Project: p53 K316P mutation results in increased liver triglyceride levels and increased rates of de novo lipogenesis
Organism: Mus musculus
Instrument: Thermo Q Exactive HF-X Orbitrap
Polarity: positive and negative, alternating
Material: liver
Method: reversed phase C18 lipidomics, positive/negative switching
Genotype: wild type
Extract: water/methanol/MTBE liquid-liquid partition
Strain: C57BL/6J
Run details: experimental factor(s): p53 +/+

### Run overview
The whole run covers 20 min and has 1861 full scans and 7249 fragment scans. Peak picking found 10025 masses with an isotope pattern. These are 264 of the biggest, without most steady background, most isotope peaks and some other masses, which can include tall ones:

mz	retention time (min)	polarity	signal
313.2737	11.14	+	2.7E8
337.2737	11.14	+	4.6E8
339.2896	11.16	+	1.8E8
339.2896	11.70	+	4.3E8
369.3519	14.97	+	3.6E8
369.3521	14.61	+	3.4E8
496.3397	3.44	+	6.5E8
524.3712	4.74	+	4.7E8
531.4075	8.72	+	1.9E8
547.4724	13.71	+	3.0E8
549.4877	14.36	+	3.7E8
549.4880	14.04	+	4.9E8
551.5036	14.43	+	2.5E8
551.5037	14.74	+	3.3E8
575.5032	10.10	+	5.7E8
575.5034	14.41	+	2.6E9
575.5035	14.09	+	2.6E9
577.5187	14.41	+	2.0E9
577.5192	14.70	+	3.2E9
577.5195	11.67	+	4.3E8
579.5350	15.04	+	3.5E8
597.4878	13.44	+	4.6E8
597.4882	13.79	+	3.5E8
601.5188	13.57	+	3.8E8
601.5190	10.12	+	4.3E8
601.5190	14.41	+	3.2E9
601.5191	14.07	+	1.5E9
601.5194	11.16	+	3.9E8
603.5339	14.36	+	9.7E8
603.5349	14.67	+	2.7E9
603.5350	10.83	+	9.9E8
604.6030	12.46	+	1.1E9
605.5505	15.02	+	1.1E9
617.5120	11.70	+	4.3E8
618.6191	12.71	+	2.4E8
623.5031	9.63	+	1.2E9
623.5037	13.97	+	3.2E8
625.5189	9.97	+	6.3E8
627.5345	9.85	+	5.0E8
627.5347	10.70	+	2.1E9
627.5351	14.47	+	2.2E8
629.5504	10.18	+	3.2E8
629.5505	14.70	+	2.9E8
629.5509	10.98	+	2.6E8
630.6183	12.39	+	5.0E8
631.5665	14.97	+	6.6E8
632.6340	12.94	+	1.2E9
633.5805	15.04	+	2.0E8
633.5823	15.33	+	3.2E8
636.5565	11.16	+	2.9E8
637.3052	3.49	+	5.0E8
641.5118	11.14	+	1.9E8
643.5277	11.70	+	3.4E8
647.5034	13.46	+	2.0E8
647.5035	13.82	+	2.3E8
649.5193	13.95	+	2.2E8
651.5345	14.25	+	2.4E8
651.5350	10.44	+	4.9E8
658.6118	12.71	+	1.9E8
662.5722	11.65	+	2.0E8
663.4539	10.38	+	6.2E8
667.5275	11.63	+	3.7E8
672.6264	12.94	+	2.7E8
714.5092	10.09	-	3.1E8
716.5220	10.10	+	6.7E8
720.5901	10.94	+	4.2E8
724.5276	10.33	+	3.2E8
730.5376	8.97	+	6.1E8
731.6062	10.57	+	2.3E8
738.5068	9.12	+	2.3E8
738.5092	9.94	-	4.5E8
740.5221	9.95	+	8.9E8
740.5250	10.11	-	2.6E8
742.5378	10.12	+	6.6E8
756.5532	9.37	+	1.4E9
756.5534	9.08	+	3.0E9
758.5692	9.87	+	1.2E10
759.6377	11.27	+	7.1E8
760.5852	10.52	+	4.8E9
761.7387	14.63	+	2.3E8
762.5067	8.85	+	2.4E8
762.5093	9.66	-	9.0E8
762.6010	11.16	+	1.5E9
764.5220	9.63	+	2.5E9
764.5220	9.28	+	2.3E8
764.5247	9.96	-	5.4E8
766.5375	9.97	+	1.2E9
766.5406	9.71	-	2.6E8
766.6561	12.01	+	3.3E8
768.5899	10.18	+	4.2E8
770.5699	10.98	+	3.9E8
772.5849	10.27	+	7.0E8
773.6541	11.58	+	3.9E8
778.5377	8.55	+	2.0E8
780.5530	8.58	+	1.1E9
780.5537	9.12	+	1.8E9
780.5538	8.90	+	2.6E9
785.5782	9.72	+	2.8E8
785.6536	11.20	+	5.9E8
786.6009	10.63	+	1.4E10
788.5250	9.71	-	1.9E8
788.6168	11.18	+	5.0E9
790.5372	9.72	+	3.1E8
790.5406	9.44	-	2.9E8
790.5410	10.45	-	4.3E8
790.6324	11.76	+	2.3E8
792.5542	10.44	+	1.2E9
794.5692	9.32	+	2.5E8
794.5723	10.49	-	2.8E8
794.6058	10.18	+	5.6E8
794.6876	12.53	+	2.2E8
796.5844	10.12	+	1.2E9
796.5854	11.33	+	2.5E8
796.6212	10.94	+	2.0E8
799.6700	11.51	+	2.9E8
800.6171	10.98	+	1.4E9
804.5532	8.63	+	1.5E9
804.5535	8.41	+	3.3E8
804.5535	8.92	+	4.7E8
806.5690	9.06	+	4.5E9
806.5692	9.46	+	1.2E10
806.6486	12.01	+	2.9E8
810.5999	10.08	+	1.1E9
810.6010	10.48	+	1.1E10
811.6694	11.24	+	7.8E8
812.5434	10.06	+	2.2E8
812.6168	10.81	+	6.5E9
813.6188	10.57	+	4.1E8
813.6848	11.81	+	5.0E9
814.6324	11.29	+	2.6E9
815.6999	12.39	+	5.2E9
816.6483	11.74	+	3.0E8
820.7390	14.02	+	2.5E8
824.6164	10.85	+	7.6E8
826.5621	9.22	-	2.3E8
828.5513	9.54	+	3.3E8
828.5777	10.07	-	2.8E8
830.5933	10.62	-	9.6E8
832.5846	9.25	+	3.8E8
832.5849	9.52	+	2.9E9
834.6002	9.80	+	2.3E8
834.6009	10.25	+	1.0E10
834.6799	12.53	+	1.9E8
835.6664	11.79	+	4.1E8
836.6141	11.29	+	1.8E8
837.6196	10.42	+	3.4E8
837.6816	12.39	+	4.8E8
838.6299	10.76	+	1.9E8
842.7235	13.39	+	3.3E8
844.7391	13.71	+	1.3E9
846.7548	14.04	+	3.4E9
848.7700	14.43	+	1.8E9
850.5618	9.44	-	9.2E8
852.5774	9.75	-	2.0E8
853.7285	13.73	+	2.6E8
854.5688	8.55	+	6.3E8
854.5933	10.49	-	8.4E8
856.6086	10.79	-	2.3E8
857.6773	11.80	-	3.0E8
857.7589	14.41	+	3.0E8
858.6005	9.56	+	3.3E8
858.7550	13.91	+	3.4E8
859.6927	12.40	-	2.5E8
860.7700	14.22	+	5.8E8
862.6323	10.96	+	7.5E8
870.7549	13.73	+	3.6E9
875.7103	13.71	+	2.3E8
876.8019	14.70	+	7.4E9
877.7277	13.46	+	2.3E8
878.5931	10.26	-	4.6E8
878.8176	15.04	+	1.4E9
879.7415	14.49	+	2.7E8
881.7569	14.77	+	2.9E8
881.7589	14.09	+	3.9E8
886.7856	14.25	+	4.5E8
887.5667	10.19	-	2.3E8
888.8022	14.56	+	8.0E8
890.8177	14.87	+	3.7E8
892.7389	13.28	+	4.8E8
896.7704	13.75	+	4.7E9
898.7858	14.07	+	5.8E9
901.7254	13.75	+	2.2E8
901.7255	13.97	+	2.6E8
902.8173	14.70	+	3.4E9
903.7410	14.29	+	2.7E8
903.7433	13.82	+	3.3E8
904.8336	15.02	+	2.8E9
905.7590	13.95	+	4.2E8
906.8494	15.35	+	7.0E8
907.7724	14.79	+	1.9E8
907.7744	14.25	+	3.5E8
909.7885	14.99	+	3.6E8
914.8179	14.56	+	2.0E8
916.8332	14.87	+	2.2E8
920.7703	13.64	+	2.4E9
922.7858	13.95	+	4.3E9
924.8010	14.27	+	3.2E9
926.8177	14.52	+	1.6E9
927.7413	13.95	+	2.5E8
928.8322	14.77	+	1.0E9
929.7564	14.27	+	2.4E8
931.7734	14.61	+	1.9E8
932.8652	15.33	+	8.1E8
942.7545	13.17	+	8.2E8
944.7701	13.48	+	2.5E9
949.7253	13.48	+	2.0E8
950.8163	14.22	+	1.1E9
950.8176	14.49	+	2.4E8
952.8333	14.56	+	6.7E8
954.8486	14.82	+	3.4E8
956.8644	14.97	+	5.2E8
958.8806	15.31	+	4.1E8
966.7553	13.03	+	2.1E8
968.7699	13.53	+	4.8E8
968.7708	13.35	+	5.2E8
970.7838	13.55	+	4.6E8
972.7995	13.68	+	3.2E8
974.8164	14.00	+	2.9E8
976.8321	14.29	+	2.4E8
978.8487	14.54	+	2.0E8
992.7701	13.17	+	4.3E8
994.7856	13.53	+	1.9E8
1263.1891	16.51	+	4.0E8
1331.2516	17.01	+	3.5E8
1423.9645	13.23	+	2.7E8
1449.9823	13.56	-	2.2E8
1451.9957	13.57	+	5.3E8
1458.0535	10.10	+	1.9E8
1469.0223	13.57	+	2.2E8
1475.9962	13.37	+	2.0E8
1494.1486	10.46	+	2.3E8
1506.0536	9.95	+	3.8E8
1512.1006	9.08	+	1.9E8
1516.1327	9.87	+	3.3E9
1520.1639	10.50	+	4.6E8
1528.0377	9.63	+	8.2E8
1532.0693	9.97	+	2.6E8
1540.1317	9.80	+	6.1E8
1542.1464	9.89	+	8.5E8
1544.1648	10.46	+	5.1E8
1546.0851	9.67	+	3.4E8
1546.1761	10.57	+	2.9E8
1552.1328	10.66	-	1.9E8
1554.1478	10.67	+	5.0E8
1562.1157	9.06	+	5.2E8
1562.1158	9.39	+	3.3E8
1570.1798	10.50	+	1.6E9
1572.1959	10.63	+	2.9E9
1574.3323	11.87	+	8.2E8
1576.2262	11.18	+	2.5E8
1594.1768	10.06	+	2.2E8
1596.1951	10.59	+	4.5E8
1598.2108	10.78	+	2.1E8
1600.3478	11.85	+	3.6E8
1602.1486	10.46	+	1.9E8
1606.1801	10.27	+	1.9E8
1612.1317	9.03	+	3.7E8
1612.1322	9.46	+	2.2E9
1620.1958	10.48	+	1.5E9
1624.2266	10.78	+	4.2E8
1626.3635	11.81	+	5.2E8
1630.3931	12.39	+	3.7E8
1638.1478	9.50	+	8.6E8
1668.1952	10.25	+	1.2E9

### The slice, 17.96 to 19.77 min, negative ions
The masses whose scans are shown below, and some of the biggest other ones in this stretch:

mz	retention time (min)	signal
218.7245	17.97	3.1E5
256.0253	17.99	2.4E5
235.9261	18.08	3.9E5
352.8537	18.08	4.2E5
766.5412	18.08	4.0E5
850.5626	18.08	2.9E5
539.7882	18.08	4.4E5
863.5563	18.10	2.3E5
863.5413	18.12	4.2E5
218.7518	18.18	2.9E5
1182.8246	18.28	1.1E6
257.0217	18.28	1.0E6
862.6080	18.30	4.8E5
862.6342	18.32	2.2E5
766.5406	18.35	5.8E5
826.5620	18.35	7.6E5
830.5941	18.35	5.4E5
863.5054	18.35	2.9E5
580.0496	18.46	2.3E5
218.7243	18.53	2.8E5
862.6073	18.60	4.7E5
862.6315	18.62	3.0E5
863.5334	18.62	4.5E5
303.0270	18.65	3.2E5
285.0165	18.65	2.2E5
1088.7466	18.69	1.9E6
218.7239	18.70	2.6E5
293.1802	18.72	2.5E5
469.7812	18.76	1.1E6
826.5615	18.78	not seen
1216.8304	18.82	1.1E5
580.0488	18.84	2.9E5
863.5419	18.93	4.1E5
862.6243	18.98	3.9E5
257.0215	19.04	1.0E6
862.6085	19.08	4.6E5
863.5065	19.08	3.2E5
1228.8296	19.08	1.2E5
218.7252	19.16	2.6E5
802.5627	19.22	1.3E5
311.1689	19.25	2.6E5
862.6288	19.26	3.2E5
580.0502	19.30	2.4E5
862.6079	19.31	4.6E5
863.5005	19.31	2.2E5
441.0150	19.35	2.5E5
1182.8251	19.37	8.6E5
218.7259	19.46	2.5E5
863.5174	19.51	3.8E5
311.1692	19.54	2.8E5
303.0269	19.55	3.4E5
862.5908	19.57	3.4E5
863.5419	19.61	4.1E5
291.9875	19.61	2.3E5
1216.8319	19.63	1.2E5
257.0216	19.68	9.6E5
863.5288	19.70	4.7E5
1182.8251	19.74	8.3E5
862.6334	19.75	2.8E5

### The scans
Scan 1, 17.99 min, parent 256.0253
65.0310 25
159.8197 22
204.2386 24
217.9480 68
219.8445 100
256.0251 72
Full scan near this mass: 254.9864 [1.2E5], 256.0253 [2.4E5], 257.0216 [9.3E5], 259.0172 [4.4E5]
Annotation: Likely inorganic or metal-containing ion.

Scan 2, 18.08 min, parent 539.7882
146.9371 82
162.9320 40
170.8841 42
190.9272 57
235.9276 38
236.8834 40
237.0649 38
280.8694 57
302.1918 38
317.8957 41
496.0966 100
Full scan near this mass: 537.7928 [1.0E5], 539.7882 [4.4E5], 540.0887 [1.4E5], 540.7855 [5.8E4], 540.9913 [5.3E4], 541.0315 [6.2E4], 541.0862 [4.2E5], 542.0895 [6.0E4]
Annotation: Likely inorganic or metal-containing ion.

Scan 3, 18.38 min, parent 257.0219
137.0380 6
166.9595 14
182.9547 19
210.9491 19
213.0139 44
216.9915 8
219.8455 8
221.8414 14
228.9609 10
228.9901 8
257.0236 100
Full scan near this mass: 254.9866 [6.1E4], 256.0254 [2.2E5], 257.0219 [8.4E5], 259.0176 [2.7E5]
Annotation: Likely nickel adduct ion: NiC6H16N2O3Cl-.

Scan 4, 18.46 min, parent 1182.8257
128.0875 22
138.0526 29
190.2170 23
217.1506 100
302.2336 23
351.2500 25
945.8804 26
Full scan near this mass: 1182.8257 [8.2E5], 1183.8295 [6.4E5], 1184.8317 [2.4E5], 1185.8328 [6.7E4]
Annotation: Best ion formula, uncertain: C62H108N11O11-. Another ion of the same compound would help confirm this.

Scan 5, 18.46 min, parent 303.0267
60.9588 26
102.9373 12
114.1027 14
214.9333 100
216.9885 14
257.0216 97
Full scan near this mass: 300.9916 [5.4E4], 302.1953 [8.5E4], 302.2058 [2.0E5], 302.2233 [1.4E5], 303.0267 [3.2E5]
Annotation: Likely inorganic or metal-containing ion.

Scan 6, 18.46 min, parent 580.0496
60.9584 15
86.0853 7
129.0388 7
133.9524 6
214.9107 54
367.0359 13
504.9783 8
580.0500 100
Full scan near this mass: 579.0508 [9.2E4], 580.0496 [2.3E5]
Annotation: Likely inorganic or metal-containing ion. A better scan would help confirm this.

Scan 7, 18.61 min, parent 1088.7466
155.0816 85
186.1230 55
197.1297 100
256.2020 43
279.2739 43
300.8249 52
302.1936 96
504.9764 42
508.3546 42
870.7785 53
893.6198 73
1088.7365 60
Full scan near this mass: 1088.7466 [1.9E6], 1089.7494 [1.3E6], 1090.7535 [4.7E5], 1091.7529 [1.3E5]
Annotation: C55H98N11O11-; most likely C55H99N11O11 as [M-H]-. No structure assigned.
Possible structures for C55H99N11O11 [M-H]- (probability):
  CCC1NC(=O)CN(C)C(=O)C(C(C)C)N(C)C(=O)C(CC(C)C)N(C)C(=O)C(CC(C)C)N(C)C(=O)C(C)NC(=O)C(C)NC(=O)C(CC(C)C)N(C)C(=O)C(C(C)C)NC(=O)C(CC(C)C)N(C)C(=O)CN(C)C1=O: 0.16
  something else: 0.84
Peaks:
  1088.7365 C55H98N11O11- (precursor)
  893.6198 C44H81N10O9-
  302.1936 C22H24N-
  256.2020 C9H22N9-
  197.1297 C10H17N2O2-
  155.0816 C5H9N5O-•

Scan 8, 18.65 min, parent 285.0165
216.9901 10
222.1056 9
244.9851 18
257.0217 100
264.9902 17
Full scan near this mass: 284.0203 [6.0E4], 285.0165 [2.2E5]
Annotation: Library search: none. Tentative formulas, best first: C14H9N2OS2-, score 0.69. The first would be C14H10N2OS2 as [M-H]-. Neutral losses: CO to 257.0217.

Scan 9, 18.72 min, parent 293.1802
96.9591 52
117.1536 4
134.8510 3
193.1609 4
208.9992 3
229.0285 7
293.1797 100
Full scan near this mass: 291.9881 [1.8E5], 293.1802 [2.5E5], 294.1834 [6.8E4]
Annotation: C14H29O4S-; most likely C14H30O4S as [M-H]-. No structure assigned.

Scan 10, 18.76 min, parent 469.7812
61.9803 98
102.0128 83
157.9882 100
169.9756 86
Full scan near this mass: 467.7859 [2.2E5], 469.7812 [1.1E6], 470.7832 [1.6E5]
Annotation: Likely inorganic or metal-containing ion.

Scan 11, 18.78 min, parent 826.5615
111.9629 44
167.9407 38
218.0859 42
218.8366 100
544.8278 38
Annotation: Best ion formula, uncertain: C45H81NO10P-. Some main peaks are unassigned, so the spectrum may be mixed.

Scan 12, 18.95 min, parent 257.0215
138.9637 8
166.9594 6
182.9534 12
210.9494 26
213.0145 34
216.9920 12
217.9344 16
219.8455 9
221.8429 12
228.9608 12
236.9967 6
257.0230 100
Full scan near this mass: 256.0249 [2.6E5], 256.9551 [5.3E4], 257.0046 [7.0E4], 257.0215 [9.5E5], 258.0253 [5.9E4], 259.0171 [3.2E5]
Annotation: Likely nickel adduct ion: NiC6H16N2O3Cl-.

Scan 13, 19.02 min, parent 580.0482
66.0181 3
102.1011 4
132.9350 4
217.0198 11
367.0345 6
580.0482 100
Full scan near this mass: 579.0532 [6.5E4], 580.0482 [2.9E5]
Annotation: Likely inorganic or metal-containing ion. A better scan would help confirm this.

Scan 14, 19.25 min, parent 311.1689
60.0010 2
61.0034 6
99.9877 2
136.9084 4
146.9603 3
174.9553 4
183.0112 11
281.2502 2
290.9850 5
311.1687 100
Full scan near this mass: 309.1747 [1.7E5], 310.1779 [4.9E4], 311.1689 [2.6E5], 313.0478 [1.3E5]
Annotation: Best ion formula, uncertain: C17H27O3S-. A better scan would help confirm this.

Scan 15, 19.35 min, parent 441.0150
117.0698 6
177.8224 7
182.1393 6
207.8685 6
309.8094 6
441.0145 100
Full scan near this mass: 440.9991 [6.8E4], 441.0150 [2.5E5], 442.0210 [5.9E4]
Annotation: Likely inorganic or metal-containing ion.

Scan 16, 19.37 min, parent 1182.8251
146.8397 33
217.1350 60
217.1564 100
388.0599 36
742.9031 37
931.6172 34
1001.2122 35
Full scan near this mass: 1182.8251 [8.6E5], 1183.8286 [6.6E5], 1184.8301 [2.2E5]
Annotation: Best ion formula, uncertain: C62H108N11O11-. Another ion of the same compound would help confirm this.
Peaks:
  217.1564 C10H21N2O3-
  217.1350 C13H17N2O-

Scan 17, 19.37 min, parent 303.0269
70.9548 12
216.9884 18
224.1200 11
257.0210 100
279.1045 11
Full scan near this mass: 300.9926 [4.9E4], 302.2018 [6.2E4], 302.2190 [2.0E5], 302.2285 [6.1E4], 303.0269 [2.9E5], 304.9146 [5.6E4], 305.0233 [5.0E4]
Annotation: Likely inorganic or metal-containing ion. A better scan would help confirm this.

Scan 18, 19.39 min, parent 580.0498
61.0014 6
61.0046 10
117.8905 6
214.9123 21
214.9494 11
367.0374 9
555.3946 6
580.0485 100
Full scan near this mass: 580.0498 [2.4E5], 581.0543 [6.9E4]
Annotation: Likely inorganic or metal-containing ion. A better scan would help confirm this.

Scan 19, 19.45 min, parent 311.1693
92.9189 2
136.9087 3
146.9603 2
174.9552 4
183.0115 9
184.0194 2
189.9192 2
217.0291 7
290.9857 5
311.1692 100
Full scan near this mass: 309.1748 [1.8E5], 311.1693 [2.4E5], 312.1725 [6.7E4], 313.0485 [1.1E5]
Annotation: The ion is C17H27O3S-. A better scan would help confirm this.

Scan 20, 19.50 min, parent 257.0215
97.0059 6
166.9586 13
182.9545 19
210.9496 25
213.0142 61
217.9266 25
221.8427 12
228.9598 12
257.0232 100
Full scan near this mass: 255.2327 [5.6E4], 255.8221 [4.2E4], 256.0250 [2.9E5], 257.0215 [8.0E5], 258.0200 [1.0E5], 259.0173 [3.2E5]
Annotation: Likely nickel adduct ion: NiC6H16N2O3Cl-.

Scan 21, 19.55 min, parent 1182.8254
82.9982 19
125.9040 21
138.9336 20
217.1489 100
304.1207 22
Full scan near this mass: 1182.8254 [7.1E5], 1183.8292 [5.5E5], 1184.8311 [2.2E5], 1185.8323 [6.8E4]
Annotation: Best ion formula, uncertain: C62H108N11O11-. Another ion of the same compound would help confirm this.
Peaks:
  217.1489 C14H19NO-•

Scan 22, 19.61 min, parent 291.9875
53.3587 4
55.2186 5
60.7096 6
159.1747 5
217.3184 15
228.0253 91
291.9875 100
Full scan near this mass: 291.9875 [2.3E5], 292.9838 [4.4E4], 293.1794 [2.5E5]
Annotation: Best ion formula, uncertain: C8H4F6NO2S-. A better scan would help confirm this.
Peaks:
  291.9875 C8H4F6NO2S- (precursor)
  228.0253 C8H4F6N- loss of O2S

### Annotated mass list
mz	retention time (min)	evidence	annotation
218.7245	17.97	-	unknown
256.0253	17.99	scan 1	probably an inorganic or metal-containing ion
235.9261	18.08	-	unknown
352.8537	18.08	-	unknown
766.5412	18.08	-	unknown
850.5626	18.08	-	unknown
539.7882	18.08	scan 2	probably an inorganic or metal-containing ion
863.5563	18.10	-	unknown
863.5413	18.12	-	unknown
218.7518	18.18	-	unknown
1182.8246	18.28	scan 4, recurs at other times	tentatively C62H108N11O11- (perhaps background, or a peak's tail)
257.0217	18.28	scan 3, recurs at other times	probably a nickel adduct ion (perhaps background, or a peak's tail)
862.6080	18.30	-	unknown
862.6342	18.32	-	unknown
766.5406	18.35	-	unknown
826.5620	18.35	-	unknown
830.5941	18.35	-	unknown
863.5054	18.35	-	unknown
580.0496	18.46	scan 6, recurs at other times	probably an inorganic or metal-containing ion (perhaps background, or a peak's tail)
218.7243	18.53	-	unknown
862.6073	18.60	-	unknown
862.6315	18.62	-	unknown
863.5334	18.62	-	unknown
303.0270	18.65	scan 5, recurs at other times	probably an inorganic or metal-containing ion (perhaps background, or a peak's tail)
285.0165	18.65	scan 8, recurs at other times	unknown (perhaps background, or a peak's tail)
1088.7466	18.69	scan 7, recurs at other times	probably C55H99N11O11 [M-H]- (perhaps background, or a peak's tail)
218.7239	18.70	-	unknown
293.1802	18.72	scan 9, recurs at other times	probably C14H30O4S [M-H]- (perhaps background, or a peak's tail)
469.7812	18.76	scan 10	probably an inorganic or metal-containing ion
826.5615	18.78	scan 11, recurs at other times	tentatively C45H81NO10P- (the spectrum may be mixed) (not in the survey scan, so doubtful) (perhaps background, or a peak's tail)
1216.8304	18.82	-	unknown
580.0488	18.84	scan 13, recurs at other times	probably an inorganic or metal-containing ion (perhaps background, or a peak's tail)
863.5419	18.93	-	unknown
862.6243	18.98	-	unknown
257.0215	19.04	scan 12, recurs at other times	probably a nickel adduct ion (perhaps background, or a peak's tail)
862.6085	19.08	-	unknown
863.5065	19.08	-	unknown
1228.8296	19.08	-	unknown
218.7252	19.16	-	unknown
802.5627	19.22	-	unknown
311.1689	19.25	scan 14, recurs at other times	tentatively C17H27O3S- (perhaps background, or a peak's tail)
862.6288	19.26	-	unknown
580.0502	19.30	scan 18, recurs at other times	probably an inorganic or metal-containing ion (perhaps background, or a peak's tail)
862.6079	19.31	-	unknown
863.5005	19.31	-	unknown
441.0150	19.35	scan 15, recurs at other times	probably an inorganic or metal-containing ion (perhaps background, or a peak's tail)
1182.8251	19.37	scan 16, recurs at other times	tentatively C62H108N11O11- (perhaps background, or a peak's tail)
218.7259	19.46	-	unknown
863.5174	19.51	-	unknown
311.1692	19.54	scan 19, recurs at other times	probably C17H27O3S- (perhaps background, or a peak's tail)
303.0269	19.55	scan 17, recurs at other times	probably an inorganic or metal-containing ion (perhaps background, or a peak's tail)
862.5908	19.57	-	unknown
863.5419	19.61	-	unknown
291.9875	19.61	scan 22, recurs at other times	tentatively C8H4F6NO2S- (perhaps background, or a peak's tail)
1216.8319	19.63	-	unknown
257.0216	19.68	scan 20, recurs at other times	probably a nickel adduct ion (perhaps background, or a peak's tail)
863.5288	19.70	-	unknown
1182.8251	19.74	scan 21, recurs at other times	tentatively C62H108N11O11- (perhaps background, or a peak's tail)
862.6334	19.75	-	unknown